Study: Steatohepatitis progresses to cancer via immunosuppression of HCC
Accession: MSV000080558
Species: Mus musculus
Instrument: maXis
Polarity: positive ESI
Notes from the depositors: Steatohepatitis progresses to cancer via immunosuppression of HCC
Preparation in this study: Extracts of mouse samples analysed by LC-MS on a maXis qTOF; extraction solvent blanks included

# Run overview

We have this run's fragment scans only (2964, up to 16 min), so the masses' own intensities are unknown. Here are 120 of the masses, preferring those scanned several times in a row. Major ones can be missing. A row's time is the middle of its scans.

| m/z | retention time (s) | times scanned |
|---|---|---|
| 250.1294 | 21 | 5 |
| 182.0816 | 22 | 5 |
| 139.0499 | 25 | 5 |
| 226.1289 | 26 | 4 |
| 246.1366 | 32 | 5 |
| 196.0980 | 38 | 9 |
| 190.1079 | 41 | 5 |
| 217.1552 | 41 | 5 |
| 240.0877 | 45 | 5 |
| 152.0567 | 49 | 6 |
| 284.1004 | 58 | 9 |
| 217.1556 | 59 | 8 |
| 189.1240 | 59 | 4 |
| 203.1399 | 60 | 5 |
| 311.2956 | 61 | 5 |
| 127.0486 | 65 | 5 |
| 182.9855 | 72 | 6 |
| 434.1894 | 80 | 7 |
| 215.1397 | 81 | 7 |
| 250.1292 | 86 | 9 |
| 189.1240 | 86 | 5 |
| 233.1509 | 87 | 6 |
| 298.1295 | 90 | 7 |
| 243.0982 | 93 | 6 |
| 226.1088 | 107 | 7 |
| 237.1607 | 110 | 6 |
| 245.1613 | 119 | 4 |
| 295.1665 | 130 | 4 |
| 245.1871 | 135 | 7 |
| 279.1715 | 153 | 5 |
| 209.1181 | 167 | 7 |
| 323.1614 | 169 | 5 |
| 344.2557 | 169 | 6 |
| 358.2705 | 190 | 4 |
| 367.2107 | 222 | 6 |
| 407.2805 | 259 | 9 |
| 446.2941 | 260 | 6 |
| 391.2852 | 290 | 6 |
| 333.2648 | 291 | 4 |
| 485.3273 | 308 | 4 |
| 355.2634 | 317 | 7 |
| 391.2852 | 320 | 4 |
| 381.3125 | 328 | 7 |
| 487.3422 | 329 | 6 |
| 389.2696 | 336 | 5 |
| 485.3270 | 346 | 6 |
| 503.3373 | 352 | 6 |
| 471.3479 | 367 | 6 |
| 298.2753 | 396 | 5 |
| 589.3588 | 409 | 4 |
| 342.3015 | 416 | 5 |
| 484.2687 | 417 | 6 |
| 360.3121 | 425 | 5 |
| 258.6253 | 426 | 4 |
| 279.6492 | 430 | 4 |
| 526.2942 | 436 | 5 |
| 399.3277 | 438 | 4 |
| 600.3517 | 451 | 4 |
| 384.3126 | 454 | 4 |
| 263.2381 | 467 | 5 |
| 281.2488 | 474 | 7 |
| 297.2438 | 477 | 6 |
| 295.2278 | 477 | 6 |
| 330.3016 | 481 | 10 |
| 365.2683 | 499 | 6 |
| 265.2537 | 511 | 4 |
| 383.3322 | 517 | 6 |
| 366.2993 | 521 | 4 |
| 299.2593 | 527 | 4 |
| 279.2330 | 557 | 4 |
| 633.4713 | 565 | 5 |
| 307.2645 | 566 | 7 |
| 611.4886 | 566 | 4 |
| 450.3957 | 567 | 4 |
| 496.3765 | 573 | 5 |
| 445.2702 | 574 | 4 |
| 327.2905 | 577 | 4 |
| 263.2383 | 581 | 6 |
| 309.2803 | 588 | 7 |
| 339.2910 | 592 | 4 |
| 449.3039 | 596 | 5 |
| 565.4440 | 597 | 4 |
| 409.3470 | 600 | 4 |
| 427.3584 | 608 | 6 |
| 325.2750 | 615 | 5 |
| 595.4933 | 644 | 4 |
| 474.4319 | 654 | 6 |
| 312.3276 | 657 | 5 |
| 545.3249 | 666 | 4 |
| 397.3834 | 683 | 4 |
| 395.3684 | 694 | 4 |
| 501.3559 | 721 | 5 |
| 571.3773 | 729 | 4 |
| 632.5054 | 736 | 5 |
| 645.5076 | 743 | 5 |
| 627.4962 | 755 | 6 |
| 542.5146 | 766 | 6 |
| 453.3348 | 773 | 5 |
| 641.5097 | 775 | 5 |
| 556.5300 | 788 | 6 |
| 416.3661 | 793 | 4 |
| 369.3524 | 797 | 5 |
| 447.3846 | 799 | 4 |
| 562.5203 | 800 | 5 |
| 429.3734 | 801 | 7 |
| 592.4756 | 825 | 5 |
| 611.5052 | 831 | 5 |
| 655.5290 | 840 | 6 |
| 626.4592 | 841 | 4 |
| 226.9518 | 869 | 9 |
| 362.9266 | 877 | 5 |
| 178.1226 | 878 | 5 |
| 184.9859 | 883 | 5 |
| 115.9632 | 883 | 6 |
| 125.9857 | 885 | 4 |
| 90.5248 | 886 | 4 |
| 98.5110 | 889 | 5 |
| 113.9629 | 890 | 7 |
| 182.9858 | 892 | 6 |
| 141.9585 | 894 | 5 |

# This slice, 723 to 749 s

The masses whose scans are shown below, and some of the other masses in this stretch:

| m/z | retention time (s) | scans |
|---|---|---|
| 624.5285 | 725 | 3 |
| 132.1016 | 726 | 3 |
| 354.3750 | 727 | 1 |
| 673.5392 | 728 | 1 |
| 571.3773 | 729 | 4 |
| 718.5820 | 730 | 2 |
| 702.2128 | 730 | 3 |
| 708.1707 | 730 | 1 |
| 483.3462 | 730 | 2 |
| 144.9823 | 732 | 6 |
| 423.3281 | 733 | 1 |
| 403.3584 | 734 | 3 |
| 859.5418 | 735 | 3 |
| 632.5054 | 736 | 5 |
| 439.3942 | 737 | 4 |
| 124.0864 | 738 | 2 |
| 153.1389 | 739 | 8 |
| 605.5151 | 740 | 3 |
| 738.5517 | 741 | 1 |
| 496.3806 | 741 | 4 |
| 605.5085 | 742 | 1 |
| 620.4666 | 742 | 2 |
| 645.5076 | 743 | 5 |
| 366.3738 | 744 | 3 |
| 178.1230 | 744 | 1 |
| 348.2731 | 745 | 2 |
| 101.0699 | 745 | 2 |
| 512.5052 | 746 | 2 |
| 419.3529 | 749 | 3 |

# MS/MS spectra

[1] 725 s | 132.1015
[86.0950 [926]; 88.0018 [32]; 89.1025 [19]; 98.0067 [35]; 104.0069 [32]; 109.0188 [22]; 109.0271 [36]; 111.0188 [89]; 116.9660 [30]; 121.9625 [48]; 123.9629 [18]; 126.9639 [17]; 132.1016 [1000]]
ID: Tentative composition C6H14NO2+. This scan alone may not settle the call.

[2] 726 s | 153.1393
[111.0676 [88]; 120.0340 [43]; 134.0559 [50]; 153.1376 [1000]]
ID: Tentative composition C9H17N2+.

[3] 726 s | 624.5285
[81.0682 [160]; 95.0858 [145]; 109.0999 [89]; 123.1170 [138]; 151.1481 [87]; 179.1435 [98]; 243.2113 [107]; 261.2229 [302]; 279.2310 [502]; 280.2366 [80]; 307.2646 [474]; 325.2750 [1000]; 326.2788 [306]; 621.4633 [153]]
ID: By mass alone: 151.1481 C11H19+, 123.1170 C9H15+, 95.0858 C7H11+.

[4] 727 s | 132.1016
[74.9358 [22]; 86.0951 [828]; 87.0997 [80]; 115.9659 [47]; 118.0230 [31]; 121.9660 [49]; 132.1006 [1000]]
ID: Tentative composition C6H14NO2+. This scan alone may not settle the call.

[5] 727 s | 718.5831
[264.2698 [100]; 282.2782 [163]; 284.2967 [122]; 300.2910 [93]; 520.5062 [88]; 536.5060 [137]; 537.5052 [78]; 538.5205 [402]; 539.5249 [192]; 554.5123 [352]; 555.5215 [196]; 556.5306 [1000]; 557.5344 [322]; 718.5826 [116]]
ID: Likely formula C40H79NO9 ([M+H]+, ion C40H80NO9+). (p = 0.80).
Fragment ions:
718.5826 C40H80NO9+ precursor
556.5306 C34H70NO4+
554.5123 C34H68NO4+
538.5205 C34H68NO3+
537.5052 C38H65O+
536.5060 C34H66NO3+
520.5062 C34H66NO2+
300.2910 C18H38NO2+
282.2782 C18H36NO+
264.2698 C18H34N+

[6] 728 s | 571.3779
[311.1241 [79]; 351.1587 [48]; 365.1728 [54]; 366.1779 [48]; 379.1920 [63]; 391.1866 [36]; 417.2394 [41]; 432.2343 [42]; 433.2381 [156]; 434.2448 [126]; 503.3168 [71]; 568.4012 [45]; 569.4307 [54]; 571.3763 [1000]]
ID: Tentative composition C38H51O4+. This scan alone may not settle the call.

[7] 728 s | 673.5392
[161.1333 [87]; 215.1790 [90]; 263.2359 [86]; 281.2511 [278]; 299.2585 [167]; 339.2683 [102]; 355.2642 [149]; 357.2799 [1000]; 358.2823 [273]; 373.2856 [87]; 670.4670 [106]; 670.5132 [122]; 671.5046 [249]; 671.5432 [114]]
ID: [M+H]+ of C42H72O6; a weak lead is CCCCCCCCC=CCCCCCCCC(=O)OC1CCC2(C)C(C1)CC(O)C1C2CC(O)C2(C)C(C(C)CCC(=O)O)CCC12 or something close to it. (p = 0.65).
Fragment ions:
357.2799 C24H37O2+
355.2642 C24H35O2+
339.2683 C24H35O+
299.2585 C18H35O3+
263.2359 C18H31O+
215.1790 C16H23+
161.1333 C12H17+

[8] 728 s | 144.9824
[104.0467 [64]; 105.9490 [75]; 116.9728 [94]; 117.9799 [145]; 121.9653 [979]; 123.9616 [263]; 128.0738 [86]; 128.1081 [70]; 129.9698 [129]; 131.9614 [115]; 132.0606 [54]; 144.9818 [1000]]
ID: Reads as inorganic or metal-containing ion. (p = 0.80)

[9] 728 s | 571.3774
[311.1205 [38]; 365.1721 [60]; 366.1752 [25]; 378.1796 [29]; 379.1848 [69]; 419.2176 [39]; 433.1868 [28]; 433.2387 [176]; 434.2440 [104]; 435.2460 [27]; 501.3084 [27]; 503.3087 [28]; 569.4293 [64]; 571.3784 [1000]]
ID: Tentative composition C36H52NaO4+.

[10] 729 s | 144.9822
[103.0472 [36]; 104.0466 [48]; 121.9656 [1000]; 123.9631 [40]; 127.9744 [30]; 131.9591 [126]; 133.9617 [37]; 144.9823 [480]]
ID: Reads as inorganic or metal-containing ion. (p = 0.80)

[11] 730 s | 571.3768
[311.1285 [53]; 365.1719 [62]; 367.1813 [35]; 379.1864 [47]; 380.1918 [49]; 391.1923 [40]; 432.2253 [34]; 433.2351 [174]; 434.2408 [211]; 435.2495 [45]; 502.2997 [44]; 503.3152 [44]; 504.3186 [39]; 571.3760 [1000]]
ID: Tentative composition C36H52NaO4+. (p = 0.63).
Chance of each structure for C36H52O4 [M+Na]+:
CCC(C)C(=O)C12C(=O)C3=C(OC(C)(C)C=C3)C(CC=C(C)C)(CC(CC=C(C)C)C1(C)CCC=C(C)C)C2=O 29%
CCC(C)C(=O)C12C(=O)C3=C(OC(C)(C)C=C3)C(CC=C(C)C)(CC(CC=C(C)CCC=C(C)C)C1(C)C)C2=O 15%
other 56%
Fragment ions:
571.3760 C36H52NaO4+ precursor
504.3186 C31H45NaO4+•
435.2495 C26H36NaO4+
434.2408 C26H35NaO4+•
432.2253 C26H33NaO4+•
379.1864 C22H28NaO4+
365.1719 C21H26NaO4+
311.1285 C19H19O4+

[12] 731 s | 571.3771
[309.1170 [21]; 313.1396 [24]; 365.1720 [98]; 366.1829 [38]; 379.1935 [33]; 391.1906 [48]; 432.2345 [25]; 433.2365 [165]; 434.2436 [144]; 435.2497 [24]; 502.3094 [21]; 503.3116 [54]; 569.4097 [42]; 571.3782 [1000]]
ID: Tentative composition C38H51O4+. This scan alone may not settle the call. (p = 0.60).
Fragment ions:
571.3782 C38H51O4+ precursor
502.3094 C33H42O4+•
434.2436 C28H34O4+•
433.2365 C28H33O4+
391.1906 C25H27O4+
366.1829 C23H26O4+•

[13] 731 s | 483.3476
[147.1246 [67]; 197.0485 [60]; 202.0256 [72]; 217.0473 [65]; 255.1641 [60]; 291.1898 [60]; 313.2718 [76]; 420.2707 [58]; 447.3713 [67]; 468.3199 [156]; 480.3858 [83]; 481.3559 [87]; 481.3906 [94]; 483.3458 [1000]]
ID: Tentative composition C31H47O4+. This scan alone may not settle the call.

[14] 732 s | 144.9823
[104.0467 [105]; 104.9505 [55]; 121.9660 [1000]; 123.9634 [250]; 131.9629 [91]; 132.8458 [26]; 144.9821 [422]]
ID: Reads as inorganic or metal-containing ion. (p = 0.80)

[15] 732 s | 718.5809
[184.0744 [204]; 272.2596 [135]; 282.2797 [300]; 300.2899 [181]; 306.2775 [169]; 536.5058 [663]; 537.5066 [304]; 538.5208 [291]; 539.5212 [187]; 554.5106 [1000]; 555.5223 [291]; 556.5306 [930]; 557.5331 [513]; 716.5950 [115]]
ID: Tentative composition C40H80NO9+. (p = 0.81).
Fragment ions:
556.5306 C34H70NO4+
539.5212 C38H67O+
538.5208 C34H68NO3+
536.5058 C34H66NO3+
306.2775 C20H36NO+
300.2899 C18H38NO2+
282.2797 C18H36NO+
272.2596 C16H34NO2+

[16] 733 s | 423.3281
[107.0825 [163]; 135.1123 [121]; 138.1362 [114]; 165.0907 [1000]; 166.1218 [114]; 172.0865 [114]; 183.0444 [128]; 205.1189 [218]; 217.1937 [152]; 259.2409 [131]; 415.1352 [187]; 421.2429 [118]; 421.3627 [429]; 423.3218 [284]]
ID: Tentative composition C29H43O2+. This scan alone may not settle the call. Some main peaks are unassigned, so the spectrum may be mixed.

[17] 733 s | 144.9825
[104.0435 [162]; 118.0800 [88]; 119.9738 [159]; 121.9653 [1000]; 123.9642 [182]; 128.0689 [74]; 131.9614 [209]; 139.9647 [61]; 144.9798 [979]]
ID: Reads as inorganic or metal-containing ion. (p = 0.80)

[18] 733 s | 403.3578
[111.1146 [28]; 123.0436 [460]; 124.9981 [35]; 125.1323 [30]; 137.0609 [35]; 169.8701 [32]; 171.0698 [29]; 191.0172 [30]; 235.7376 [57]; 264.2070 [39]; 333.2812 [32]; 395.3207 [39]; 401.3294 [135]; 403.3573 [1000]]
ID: Likely formula C27H46O2 ([M+H]+, ion C27H47O2+). (p = 0.80).
Fragment ions:
403.3573 C27H47O2+ precursor
125.1323 C9H17+
123.0436 C7H7O2+

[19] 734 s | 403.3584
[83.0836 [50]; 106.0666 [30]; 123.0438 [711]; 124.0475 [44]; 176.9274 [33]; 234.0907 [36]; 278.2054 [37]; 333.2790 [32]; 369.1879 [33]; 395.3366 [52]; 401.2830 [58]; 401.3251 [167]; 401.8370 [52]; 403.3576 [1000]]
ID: Likely formula C27H46O2 ([M+H]+, ion C27H47O2+). (p = 0.82).
Fragment ions:
403.3576 C27H47O2+ precursor
333.2790 C22H37O2+ (loss of C5H10)
123.0438 C7H7O2+

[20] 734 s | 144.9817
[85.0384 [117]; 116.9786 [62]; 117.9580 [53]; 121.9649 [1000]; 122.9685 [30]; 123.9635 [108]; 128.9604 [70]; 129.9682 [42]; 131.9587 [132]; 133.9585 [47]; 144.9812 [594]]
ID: Reads as inorganic or metal-containing ion. (p = 0.80)

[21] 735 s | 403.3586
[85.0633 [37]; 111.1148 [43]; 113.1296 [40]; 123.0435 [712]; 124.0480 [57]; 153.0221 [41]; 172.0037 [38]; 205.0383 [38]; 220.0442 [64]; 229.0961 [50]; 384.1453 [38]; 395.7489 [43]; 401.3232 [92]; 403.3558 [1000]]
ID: Tentative composition C27H47O2+. (p = 0.63).
Fragment ions:
403.3558 C27H47O2+ precursor
123.0435 C7H7O2+

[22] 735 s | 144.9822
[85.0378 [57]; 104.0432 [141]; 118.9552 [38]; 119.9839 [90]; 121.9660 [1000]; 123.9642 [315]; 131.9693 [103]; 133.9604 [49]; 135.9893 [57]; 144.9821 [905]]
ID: Reads as inorganic or metal-containing ion. (p = 0.80)

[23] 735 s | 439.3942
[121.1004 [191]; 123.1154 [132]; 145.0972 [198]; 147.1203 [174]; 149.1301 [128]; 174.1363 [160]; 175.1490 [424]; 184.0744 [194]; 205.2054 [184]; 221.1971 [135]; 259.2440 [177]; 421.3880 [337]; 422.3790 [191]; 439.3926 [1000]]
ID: By mass alone: 145.0972 C6H13N2O2+, 121.1004 C9H13+.

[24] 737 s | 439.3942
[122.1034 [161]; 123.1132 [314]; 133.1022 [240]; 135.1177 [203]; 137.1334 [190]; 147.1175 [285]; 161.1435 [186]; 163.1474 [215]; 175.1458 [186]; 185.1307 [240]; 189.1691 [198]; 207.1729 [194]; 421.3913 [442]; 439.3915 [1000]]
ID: Tentative composition C31H51O+. Some main peaks are unassigned, so the spectrum may be mixed.

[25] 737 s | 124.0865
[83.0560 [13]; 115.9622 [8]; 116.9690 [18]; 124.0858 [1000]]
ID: Tentative composition C6H10N3+. This scan alone may not settle the call.

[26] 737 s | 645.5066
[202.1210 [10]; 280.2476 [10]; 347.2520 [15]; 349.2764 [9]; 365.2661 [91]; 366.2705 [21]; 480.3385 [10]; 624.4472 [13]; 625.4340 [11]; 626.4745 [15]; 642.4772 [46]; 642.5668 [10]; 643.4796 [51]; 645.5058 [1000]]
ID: Tentative composition C40H69O6+. This scan alone may not settle the call.

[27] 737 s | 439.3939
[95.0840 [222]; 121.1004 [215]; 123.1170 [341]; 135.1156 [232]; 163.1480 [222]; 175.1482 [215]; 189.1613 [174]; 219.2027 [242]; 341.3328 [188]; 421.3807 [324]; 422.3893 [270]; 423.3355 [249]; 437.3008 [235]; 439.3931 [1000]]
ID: Composition C31H51O+; not identified further. Some main peaks are unassigned, so the spectrum may be mixed.

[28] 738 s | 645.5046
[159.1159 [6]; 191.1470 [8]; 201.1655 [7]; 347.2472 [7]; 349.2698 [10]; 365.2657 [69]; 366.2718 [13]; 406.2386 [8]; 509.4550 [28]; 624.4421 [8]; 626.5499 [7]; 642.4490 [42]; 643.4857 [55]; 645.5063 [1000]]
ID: Tentative composition C38H70NaO6+. This scan alone may not settle the call.

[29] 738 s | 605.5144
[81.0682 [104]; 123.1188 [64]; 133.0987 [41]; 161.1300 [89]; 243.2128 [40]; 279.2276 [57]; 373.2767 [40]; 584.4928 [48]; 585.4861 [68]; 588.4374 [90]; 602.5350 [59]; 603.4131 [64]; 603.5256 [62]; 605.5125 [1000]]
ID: Tentative composition C38H69O5+. This scan alone may not settle the call.

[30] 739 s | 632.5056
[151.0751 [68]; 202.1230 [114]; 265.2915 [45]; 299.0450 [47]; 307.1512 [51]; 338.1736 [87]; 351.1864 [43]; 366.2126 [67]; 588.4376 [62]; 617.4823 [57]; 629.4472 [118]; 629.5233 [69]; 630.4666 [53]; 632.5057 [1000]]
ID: No annotation.

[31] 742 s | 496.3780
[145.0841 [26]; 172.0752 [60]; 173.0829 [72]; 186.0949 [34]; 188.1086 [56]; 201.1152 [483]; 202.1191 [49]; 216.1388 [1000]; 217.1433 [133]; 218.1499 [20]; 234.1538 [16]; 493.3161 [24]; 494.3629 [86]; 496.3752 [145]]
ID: Likely formula C32H49NO3 ([M+H]+, ion C32H50NO3+). (p = 0.80).
Fragment ions:
496.3752 C32H50NO3+ precursor
216.1388 C14H18NO+
201.1152 C13H15NO+•
172.0752 C11H10NO+

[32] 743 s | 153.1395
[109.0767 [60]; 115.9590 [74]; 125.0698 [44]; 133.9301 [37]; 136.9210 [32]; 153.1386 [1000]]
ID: Tentative composition C9H17N2+. This scan alone may not settle the call.

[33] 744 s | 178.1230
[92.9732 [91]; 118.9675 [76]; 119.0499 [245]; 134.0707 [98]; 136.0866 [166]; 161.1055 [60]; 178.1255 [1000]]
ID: Precursor loses C3H9N to 119.0499.

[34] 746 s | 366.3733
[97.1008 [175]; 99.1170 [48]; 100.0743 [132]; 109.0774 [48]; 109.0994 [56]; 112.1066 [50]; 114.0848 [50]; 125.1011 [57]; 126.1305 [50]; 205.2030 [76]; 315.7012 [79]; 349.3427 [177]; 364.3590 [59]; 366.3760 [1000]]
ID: By mass alone: 99.1170 C7H15+, 97.1008 C7H13+.

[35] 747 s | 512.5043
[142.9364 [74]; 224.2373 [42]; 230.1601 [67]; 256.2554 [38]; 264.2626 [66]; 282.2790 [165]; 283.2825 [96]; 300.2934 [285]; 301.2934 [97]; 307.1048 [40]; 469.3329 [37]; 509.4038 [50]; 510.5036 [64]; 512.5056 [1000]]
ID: Tentative composition C32H66NO3+.

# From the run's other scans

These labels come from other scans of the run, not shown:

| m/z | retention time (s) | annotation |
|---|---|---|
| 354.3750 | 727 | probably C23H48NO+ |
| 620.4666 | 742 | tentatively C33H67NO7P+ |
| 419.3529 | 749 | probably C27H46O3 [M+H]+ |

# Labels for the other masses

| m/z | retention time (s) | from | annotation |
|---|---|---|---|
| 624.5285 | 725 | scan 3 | unassigned |
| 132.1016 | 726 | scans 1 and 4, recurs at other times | tentatively C6H14NO2+ (perhaps background, or a peak's tail) |
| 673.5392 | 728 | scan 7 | tentatively CCCCCCCCC=CCCCCCCCC(=O)OC1CCC2(C)C(C1)CC(O)C1C2CC(O)C2(C)C(C(C)CCC(=O)O)CCC12 or an isomer, C42H72O6 [M+H]+ |
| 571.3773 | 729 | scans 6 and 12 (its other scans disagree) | tentatively C38H51O4+ |
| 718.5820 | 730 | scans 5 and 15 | probably C40H79NO9 [M+H]+ |
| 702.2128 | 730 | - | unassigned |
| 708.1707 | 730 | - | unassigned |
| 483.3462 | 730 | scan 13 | tentatively C31H47O4+ |
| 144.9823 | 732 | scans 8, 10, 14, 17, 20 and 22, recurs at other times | probably an inorganic or metal-containing ion (perhaps background, or a peak's tail) |
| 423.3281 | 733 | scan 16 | tentatively C29H43O2+ (the spectrum may be mixed) |
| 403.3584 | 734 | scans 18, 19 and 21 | probably C27H46O2 [M+H]+ |
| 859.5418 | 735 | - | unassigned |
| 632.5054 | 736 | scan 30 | unassigned |
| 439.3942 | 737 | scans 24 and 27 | tentatively C31H51O+ (the spectrum may be mixed) |
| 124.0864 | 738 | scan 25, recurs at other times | tentatively C6H10N3+ (perhaps background, or a peak's tail) |
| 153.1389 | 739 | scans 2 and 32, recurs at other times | tentatively C9H17N2+ (perhaps background, or a peak's tail) |
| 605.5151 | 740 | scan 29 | tentatively C38H69O5+ |
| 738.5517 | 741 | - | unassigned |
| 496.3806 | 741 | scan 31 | probably C32H49NO3 [M+H]+ |
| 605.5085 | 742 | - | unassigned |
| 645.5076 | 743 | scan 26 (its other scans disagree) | tentatively C40H69O6+ |
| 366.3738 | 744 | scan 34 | unassigned |
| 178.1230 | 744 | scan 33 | unassigned |
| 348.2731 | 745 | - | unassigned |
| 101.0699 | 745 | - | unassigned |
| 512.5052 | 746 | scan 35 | tentatively C32H66NO3+ |